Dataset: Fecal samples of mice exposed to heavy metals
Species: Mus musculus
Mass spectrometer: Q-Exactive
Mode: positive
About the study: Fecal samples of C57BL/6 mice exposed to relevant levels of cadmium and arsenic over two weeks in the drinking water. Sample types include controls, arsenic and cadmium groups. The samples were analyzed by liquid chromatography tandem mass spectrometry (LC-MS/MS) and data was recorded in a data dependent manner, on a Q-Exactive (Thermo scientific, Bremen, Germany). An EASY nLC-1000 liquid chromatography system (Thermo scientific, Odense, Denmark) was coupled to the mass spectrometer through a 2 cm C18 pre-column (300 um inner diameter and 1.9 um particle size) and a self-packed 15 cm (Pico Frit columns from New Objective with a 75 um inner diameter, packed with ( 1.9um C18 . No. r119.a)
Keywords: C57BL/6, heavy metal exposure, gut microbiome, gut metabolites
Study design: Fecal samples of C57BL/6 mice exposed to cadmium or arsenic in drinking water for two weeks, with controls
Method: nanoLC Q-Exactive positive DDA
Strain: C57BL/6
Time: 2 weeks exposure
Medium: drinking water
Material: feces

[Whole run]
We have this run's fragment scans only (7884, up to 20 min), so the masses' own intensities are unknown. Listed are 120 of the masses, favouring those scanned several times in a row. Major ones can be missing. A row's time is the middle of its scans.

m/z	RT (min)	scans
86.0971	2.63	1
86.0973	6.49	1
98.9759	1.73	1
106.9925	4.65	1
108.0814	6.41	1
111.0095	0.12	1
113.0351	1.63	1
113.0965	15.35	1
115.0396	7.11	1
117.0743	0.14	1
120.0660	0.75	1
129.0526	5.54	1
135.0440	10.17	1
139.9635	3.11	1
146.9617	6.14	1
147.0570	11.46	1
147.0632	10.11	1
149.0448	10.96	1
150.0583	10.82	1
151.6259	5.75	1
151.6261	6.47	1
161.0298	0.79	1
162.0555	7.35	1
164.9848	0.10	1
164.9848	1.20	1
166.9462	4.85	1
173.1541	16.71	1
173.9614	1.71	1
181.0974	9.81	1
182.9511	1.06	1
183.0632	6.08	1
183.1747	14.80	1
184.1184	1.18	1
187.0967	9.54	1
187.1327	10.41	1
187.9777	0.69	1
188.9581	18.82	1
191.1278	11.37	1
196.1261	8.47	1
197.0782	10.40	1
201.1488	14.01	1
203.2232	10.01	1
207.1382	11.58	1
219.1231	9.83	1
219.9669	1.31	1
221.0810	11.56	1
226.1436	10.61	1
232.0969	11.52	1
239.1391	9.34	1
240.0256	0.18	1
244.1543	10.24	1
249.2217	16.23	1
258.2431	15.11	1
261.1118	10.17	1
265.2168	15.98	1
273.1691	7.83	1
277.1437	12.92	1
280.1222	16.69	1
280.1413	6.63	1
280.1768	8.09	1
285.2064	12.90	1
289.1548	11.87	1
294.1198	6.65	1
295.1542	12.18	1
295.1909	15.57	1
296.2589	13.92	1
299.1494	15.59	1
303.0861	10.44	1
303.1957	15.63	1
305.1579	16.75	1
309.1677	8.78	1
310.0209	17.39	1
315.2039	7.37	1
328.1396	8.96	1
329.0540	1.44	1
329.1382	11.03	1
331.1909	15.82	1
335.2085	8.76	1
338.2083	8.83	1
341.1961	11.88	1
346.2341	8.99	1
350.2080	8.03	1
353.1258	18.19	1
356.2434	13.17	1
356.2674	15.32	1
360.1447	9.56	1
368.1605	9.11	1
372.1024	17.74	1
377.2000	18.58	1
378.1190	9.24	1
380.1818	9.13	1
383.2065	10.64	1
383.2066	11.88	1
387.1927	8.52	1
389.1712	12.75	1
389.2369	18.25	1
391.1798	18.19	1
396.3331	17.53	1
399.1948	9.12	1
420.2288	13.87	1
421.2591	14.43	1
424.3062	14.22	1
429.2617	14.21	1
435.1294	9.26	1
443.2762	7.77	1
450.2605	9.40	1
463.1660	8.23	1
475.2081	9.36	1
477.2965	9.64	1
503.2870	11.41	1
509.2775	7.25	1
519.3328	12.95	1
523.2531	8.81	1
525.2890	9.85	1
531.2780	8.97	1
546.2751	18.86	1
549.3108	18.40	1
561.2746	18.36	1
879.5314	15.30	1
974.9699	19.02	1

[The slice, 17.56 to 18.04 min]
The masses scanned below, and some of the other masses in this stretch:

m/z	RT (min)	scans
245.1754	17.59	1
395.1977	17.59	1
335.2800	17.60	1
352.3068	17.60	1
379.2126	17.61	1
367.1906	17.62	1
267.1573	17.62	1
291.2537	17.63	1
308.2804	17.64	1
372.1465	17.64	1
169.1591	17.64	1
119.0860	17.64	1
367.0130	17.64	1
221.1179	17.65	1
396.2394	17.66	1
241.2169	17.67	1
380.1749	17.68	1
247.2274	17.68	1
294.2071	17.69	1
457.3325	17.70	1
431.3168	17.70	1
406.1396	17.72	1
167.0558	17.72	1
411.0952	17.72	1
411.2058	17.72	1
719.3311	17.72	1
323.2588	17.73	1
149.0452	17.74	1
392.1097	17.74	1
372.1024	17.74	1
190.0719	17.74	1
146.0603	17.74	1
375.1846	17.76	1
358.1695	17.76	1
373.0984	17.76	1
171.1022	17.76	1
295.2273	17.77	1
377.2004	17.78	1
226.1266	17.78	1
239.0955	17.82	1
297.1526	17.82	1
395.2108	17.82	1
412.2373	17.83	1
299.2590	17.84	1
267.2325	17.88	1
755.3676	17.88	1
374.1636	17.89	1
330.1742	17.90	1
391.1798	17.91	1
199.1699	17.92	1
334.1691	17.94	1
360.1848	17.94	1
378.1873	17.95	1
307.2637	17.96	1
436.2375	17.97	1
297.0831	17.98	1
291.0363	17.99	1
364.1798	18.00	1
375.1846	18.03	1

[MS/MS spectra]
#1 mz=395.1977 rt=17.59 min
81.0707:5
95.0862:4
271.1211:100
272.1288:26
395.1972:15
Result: Ion formula probably C23H27N2O4+. Confidence 0.81.
Fragment ions:
  395.1972 C23H27N2O4+ (precursor)
  272.1288 C16H18NO3+
  271.1211 C16H17NO3+•
  95.0862 C7H11+
  81.0707 C6H9+

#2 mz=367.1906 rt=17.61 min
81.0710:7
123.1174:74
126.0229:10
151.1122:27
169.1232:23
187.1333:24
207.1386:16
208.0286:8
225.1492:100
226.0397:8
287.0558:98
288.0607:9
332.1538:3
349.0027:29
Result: Small ions: 169.1232 C10H17O2+, 123.1174 C9H15+, 81.0710 C6H9+.

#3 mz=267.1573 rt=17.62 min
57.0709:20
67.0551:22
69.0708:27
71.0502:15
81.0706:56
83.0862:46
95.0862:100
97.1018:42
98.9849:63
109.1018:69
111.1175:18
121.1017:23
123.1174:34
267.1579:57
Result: Ion formula C13H24NaO4+; adduct and structure open. Another ion of the same compound would help confirm this. Confidence 0.98.
Fragment ions:
  267.1579 C13H24NaO4+ (precursor)
  123.1174 C9H15+
  121.1017 C9H13+
  111.1175 C8H15+
  109.1018 C8H13+
  97.1018 C7H13+
  95.0862 C7H11+
  83.0862 C6H11+
  81.0706 C6H9+
  71.0502 C4H7O+
  69.0708 C5H9+
  67.0551 C5H7+
  57.0709 C4H9+

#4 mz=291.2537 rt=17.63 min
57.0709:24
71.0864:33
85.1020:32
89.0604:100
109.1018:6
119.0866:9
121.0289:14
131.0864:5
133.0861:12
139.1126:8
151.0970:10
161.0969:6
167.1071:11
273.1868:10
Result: C16H35O4+; most likely C16H34O4 as [M+H]+. No structure assigned. Confidence 0.93. Likely class: Organooxygen compounds.
Ranked candidates for C16H34O4 [M+H]+:
  2-[2-(2-decoxyethoxy)ethoxy]ethanol, CCCCCCCCCCOCCOCCOCCO, p=0.51
  2-[2-(2-decan-2-yloxyethoxy)ethoxy]ethanol, CCCCCCCCC(C)OCCOCCOCCO, p=0.04
  none of these, p=0.45
Fragment ions:
  151.0970 C6H15O4+
  139.1126 C9H15O+
  119.0866 C9H11+
  109.1018 C8H13+
  85.1020 C6H13+
  71.0864 C5H11+
  57.0709 C4H9+

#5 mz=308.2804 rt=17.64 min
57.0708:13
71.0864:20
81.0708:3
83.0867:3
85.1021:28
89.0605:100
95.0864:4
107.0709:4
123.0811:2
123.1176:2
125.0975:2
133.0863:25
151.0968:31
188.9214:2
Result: Elutes with scan 4, and together they fit one molecule, C16H34O4, as [M+H]+ there and [M+NH4]+ here. So this ion is probably C16H38NO4+.
Ranked candidates for C16H34O4 [M+NH4]+:
  2-[2-(2-decoxyethoxy)ethoxy]ethanol, CCCCCCCCCCOCCOCCOCCO, p=0.49
  2-[2-[2-(8-methylnonoxy)ethoxy]ethoxy]ethanol, CC(C)CCCCCCCOCCOCCOCCO, p=0.14
  2-[2-[2-(3-methylnonoxy)ethoxy]ethoxy]ethanol, CCCCCCC(C)CCOCCOCCOCCO, p=0.06
  2-[2-[2-(7-methylnonoxy)ethoxy]ethoxy]ethanol, CCC(C)CCCCCCOCCOCCOCCO, p=0.04
  none of these, p=0.27
Fragment ions:
  151.0968 C6H15O4+
  95.0864 C7H11+
  85.1021 C6H13+
  71.0864 C5H11+
  57.0708 C4H9+

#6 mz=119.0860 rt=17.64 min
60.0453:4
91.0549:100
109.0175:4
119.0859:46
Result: Ion formula C9H11+; adduct and structure open. Confidence 1.00.
Fragment ions:
  119.0859 C9H11+ (precursor)
  91.0549 C7H7+ loss of C2H4

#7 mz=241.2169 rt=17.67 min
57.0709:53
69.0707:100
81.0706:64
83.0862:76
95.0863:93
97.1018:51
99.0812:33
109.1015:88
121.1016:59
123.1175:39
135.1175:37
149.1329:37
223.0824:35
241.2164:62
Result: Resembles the [M+H]+ spectrum of FA 14:1 (m/z 227.2006); the precursor differs by +CH2. Likely C15H28O2, observed as [M+H]+. Most simply one more CH2 (methylated form or homolog), position undetermined. The scaffold is a hypothesis.
Fragment ions:
  241.2164 C15H29O2+ (precursor)
  123.1175 C9H15+
  121.1016 C9H13+
  109.1015 C8H13+
  99.0812 C6H11O+
  97.1018 C7H13+
  95.0863 C7H11+
  83.0862 C6H11+
  81.0706 C6H9+
  69.0707 C5H9+
  57.0709 C4H9+

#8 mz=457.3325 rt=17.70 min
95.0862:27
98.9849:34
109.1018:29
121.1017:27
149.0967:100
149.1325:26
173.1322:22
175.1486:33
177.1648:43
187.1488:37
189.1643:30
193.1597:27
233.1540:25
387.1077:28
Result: Ion formula C29H45O4+; adduct and structure open. Confidence 1.00.
Fragment ions:
  233.1540 C15H21O2+
  193.1597 C13H21O+
  189.1643 C14H21+
  187.1488 C14H19+
  177.1648 C13H21+
  175.1486 C13H19+
  149.1325 C11H17+
  149.0967 C10H13O+
  121.1017 C9H13+
  109.1018 C8H13+
  95.0862 C7H11+

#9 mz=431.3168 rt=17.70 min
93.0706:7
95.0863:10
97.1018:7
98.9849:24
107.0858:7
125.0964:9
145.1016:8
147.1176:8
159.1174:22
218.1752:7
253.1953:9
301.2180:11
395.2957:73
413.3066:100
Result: Ion formula C27H43O4+; adduct and structure open. Confidence 0.99. Likely class: Steroids and steroid derivatives.
Fragment ions:
  413.3066 C27H41O3+ loss of H2O
  395.2957 C27H39O2+ loss of 2 H2O
  301.2180 C20H29O2+
  253.1953 C19H25+
  159.1174 C12H15+
  147.1176 C11H15+
  145.1016 C11H13+
  125.0964 C8H13O+
  107.0858 C8H11+
  97.1018 C7H13+
  95.0863 C7H11+
  93.0706 C7H9+

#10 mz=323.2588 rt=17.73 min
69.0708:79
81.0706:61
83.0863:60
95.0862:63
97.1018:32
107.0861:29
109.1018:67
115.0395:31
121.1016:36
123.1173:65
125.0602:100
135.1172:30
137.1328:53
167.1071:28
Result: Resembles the [M+H-H2O]+ spectrum of FA 18:1 (m/z 265.2526); the precursor differs by +C2H2O2. Ion formula C20H35O3+. The scaffold is a hypothesis.
Fragment ions:
  167.1071 C10H15O2+
  137.1328 C10H17+
  135.1172 C10H15+
  125.0602 C7H9O2+
  123.1173 C9H15+
  121.1016 C9H13+
  115.0395 C5H7O3+
  109.1018 C8H13+
  107.0861 C8H11+
  97.1018 C7H13+
  95.0862 C7H11+
  83.0863 C6H11+
  81.0706 C6H9+
  69.0708 C5H9+

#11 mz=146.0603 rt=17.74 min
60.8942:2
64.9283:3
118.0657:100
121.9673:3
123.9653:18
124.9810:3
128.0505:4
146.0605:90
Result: Ion formula C9H8NO+; adduct and structure open. Confidence 1.00.
Fragment ions:
  146.0605 C9H8NO+ (precursor)
  128.0505 C9H6N+ loss of H2O
  118.0657 C8H8N+ loss of CO

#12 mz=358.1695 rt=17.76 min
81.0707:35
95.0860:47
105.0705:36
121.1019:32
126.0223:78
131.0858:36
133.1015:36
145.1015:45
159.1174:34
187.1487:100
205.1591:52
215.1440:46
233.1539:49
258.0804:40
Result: Ion formula probably C17H28NO5S+. Confidence 0.65.
Fragment ions:
  258.0804 C11H16NO4S+
  233.1539 C15H21O2+
  215.1440 C15H19O+
  205.1591 C14H21O+
  187.1487 C14H19+
  159.1174 C12H15+
  145.1015 C11H13+
  133.1015 C10H13+
  131.0858 C10H11+
  126.0223 C2H8NO3S+
  121.1019 C9H13+
  105.0705 C8H9+
  95.0860 C7H11+
  81.0707 C6H9+

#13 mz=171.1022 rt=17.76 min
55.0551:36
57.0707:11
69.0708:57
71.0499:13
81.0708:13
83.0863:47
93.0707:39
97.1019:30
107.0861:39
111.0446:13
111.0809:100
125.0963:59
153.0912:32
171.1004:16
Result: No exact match. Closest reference: 6-[(2Z)-pent-2-en-1-yl]oxan-2-one, CCC=CCC1CCCC(=O)O1 ([M+H]+ 169.1223), shifted by +1.9793 (+O -CH2). Ion C9H15O3+, neutral C9H14O3. The formula is firmer than the structure.
Fragment ions:
  171.1004 C9H15O3+ (precursor)
  153.0912 C9H13O2+ loss of H2O
  125.0963 C8H13O+ loss of CH2O2
  111.0809 C7H11O+ loss of C2H4O2
  111.0446 C6H7O2+ loss of C3H8O
  107.0861 C8H11+ loss of CH2O2 + H2O
  97.1019 C7H13+ loss of C2H2O3
  93.0707 C7H9+ loss of C2H6O3
  83.0863 C6H11+ loss of C3H4O3
  81.0708 C6H9+ loss of C3H6O3
  71.0499 C4H7O+
  69.0708 C5H9+
  55.0551 C4H7+

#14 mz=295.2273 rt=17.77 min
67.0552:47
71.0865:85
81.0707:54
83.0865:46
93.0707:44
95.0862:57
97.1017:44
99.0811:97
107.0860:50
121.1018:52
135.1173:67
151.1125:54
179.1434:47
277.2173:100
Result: C18H30O3, seen as [M+H]+: FA 18:3;O. Only the carbons, unsaturation and extra oxygens of the chain are known. Belongs to fatty acid.
Fragment ions:
  277.2173 C18H29O2+ loss of H2O
  179.1434 C12H19O+
  151.1125 C10H15O+
  135.1173 C10H15+
  121.1018 C9H13+
  107.0860 C8H11+
  99.0811 C6H11O+
  97.1017 C7H13+
  95.0862 C7H11+
  93.0707 C7H9+
  83.0865 C6H11+
  81.0707 C6H9+
  71.0865 C5H11+
  67.0552 C5H7+

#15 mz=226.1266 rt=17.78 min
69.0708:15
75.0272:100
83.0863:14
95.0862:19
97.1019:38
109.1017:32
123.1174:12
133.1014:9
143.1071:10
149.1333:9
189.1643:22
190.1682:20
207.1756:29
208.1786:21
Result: Formula candidates: C12H20NOS+ 0.55. Top candidate: [M+H]+ of C12H19NOS. Under C12H20NOS+: fragment formulas: 149.1333 C11H17+, 133.1014 C10H13+, 123.1174 C9H15+, 109.1017 C8H13+, 97.1019 C7H13+, 95.0862 C7H11+, 83.0863 C6H11+, 75.0272 C3H7S+, 69.0708 C5H9+.

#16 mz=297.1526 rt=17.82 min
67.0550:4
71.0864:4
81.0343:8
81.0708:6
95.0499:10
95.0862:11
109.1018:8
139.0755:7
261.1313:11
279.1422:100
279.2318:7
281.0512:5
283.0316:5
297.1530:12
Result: C16H25O3S+ fits the precursor's mass; [M+H]+ of C16H24O3S. Structure not assigned.
Fragment ions:
  297.1530 C16H25O3S+ (precursor)
  279.1422 C16H23O2S+ loss of H2O
  261.1313 C16H21OS+ loss of 2 H2O
  139.0755 C8H11O2+
  109.1018 C8H13+
  95.0862 C7H11+
  95.0499 C6H7O+
  81.0708 C6H9+
  81.0343 C5H5O+

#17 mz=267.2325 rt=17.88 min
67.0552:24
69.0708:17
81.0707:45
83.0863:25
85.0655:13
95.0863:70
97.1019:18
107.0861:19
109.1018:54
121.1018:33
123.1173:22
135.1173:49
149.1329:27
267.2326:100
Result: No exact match. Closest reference: FA 18:1 ([M+H]+ 283.2632), shifted by -16.0313 (-CH4). So [M+H]+ of C17H30O2. Treat the relationship as a lead only.
Fragment ions:
  267.2326 C17H31O2+ (precursor)
  149.1329 C11H17+
  135.1173 C10H15+
  123.1173 C9H15+
  121.1018 C9H13+
  109.1018 C8H13+
  107.0861 C8H11+
  97.1019 C7H13+
  95.0863 C7H11+
  85.0655 C5H9O+
  83.0863 C6H11+
  81.0707 C6H9+
  69.0708 C5H9+
  67.0552 C5H7+

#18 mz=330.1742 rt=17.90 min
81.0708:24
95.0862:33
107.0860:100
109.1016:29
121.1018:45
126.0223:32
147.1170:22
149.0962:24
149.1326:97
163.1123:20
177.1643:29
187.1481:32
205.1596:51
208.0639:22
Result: Ion formula C16H28NO4S+; adduct and structure open. This scan alone may not settle the call. Confidence 0.93.
Fragment ions:
  208.0639 C7H14NO4S+
  205.1596 C14H21O+
  187.1481 C14H19+
  177.1643 C13H21+
  163.1123 C11H15O+
  149.1326 C11H17+
  149.0962 C10H13O+
  147.1170 C11H15+
  126.0223 C2H8NO3S+
  121.1018 C9H13+
  109.1016 C8H13+
  107.0860 C8H11+
  95.0862 C7H11+
  81.0708 C6H9+

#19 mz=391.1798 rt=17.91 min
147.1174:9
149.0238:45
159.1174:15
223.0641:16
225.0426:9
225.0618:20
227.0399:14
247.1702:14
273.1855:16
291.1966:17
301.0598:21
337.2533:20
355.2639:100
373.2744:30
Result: Small ions: 159.1174 C12H15+, 147.1174 C11H15+.

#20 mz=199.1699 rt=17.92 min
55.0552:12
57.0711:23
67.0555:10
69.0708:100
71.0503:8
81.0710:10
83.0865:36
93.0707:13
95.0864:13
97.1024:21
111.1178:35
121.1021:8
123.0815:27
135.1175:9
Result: C12H23O2+; most likely C12H22O2 as [M+H]+. No structure assigned. Confidence 0.71.
Fragment ions:
  135.1175 C10H15+
  121.1021 C9H13+
  111.1178 C8H15+ loss of C4H8O2
  97.1024 C7H13+
  95.0864 C7H11+
  93.0707 C7H9+
  83.0865 C6H11+
  81.0710 C6H9+
  71.0503 C4H7O+
  69.0708 C5H9+
  67.0555 C5H7+
  57.0711 C4H9+
  55.0552 C4H7+

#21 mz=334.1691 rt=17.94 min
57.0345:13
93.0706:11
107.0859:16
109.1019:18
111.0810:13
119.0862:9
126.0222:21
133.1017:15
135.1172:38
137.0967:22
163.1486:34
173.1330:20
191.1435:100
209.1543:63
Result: C15H28NO5S+; most likely C15H27NO5S as [M+H]+. No structure assigned. Confidence 0.74.
Fragment ions:
  209.1543 C13H21O2+
  191.1435 C13H19O+
  173.1330 C13H17+
  163.1486 C12H19+
  137.0967 C9H13O+
  135.1172 C10H15+
  133.1017 C10H13+
  126.0222 C2H8NO3S+
  119.0862 C9H11+
  111.0810 C7H11O+
  109.1019 C8H13+
  107.0859 C8H11+
  93.0706 C7H9+
  57.0345 C3H5O+

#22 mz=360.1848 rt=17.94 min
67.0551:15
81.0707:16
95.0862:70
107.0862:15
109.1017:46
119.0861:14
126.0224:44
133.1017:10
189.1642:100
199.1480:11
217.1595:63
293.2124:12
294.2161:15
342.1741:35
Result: C17H30NO5S+; most likely C17H29NO5S as [M+H]+. No structure assigned. Confidence 0.74.
Fragment ions:
  342.1741 C17H28NO4S+ loss of H2O
  217.1595 C15H21O+
  189.1642 C14H21+
  133.1017 C10H13+
  126.0224 C2H8NO3S+
  119.0861 C9H11+
  109.1017 C8H13+
  107.0862 C8H11+
  95.0862 C7H11+
  81.0707 C6H9+
  67.0551 C5H7+

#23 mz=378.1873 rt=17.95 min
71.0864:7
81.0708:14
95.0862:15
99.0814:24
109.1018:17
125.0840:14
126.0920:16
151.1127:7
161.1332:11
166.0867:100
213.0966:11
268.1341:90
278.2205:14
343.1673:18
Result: Small ions: 161.1332 C12H17+, 151.1127 C10H15O+, 126.0920 C7H12NO+, 109.1018 C8H13+, 99.0814 C6H11O+, 95.0862 C7H11+, 81.0708 C6H9+, 71.0864 C5H11+.

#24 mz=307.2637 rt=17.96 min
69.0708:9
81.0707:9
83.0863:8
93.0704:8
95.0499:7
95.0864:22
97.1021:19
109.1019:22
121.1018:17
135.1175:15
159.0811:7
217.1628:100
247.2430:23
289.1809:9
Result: Ion formula C20H35O2+; adduct and structure open. Confidence 1.00.
Fragment ions:
  247.2430 C18H31+ loss of C2H4O2
  135.1175 C10H15+
  121.1018 C9H13+
  109.1019 C8H13+
  97.1021 C7H13+
  95.0864 C7H11+
  95.0499 C6H7O+
  93.0704 C7H9+
  83.0863 C6H11+
  81.0707 C6H9+
  69.0708 C5H9+

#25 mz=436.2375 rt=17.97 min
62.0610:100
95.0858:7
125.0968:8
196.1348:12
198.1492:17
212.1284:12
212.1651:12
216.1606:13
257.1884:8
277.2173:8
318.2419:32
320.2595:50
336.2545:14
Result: Small ions: 125.0968 C8H13O+, 95.0858 C7H11+, 62.0610 C2H8NO+.

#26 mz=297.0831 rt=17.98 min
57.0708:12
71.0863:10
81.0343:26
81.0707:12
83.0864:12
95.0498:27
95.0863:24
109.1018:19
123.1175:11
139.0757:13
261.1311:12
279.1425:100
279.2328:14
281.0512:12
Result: Small ions: 95.0863 C7H11+, 95.0498 C6H7O+, 83.0864 C6H11+, 81.0707 C6H9+, 81.0343 C5H5O+, 71.0863 C5H11+, 57.0708 C4H9+.

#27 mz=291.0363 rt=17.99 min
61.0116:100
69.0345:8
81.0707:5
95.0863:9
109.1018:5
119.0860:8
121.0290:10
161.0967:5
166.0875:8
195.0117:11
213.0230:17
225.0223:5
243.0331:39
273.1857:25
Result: Precursor loses CH4S to 243.0331. Formula candidates: C11H15O5S2+ 0.71. Top candidate: [M+H]+ of C11H14O5S2. Under C11H15O5S2+: assigned product ions: 243.0331 C10H11O5S+, 225.0223 C10H9O4S+, 213.0230 C9H9O4S+, 195.0117 C9H7O3S+, 121.0290 C7H5O2+, 119.0860 C9H11+, 109.1018 C8H13+, 95.0863 C7H11+, 81.0707 C6H9+, 69.0345 C4H5O+, 61.0116 C2H5S+.

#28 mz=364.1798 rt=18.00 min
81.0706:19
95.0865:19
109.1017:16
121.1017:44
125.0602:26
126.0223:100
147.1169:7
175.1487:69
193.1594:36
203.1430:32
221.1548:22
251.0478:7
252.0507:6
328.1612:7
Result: Ion formula probably C16H30NO6S+. Confidence 0.51.
Fragment ions:
  221.1548 C14H21O2+
  203.1430 C14H19O+
  193.1594 C13H21O+
  175.1487 C13H19+
  147.1169 C11H15+
  126.0223 C2H8NO3S+
  125.0602 C7H9O2+
  121.1017 C9H13+
  109.1017 C8H13+
  95.0865 C7H11+
  81.0706 C6H9+

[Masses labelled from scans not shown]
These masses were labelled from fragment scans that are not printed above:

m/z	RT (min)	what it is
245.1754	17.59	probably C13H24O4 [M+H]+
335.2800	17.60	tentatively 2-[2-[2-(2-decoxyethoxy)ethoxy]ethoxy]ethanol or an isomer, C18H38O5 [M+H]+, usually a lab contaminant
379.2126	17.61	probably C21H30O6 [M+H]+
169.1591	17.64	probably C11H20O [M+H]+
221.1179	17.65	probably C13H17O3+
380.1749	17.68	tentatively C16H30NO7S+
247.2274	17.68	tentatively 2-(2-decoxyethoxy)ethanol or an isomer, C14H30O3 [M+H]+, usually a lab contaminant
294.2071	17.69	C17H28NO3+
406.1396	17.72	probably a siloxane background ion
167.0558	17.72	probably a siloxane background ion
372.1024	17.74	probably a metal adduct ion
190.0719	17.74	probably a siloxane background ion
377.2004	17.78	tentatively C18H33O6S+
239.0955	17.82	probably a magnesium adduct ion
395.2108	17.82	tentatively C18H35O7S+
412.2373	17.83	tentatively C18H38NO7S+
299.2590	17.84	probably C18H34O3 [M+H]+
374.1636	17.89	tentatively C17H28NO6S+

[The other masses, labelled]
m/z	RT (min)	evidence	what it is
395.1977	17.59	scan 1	tentatively C23H27N2O4+
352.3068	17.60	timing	probably [M+NH4]+ of the molecule that gives 335.2800 (C18H38O5), usually a lab contaminant
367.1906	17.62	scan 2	no label
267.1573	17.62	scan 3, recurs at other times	probably C13H24NaO4+ (perhaps background, or a peak's tail)
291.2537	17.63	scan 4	probably C16H34O4 [M+H]+
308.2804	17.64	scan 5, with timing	probably [M+NH4]+ of the molecule that gives 291.2537 (C16H34O4)
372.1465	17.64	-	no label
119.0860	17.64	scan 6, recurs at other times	C9H11+ (perhaps background, or a peak's tail)
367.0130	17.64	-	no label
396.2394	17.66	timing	probably [M+NH4]+ of the molecule that gives 379.2126 (C21H30O6)
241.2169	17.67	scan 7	probably C15H28O2 [M+H]+
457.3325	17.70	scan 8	C29H45O4+
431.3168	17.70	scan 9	C27H43O4+
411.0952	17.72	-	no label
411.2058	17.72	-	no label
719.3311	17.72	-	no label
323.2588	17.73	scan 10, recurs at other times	C20H35O3+ (perhaps background, or a peak's tail)
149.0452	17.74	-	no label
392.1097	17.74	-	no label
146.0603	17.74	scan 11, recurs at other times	C9H8NO+ (perhaps background, or a peak's tail)
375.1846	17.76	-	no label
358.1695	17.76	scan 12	tentatively C17H28NO5S+
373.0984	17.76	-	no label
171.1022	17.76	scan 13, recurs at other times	probably C9H14O3 [M+H]+ (perhaps background, or a peak's tail)
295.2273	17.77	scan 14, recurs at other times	putatively FA 18:3;O, C18H30O3 [M+H]+ (perhaps background, or a peak's tail)
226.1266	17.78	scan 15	no label
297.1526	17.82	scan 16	probably C16H24O3S [M+H]+
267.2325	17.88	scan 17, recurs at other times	probably C17H30O2 [M+H]+ (perhaps background, or a peak's tail)
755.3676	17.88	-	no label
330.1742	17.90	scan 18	probably C16H28NO4S+
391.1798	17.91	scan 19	no label
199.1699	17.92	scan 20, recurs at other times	probably C12H22O2 [M+H]+ (perhaps background, or a peak's tail)
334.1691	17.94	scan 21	probably C15H27NO5S [M+H]+
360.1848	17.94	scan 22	probably C17H29NO5S [M+H]+
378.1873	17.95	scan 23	no label
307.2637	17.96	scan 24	C20H35O2+
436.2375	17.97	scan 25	no label
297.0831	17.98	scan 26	no label
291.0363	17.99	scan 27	no label
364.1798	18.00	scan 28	tentatively C16H30NO6S+
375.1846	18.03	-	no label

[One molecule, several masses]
- At 17.60 min, 2 masses probably come from one molecule, tentatively 2-[2-[2-(2-decoxyethoxy)ethoxy]ethoxy]ethanol or an isomer (C18H38O5), usually a lab contaminant: 335.2800 [M+H]+ and 352.3068 [M+NH4]+.
- At 17.61 min, 2 masses probably come from one molecule, C21H30O6: 379.2126 [M+H]+ and 396.2394 [M+NH4]+.
- At 17.63 min, 2 masses probably come from one molecule, C16H34O4: 291.2537 [M+H]+ and 308.2804 [M+NH4]+.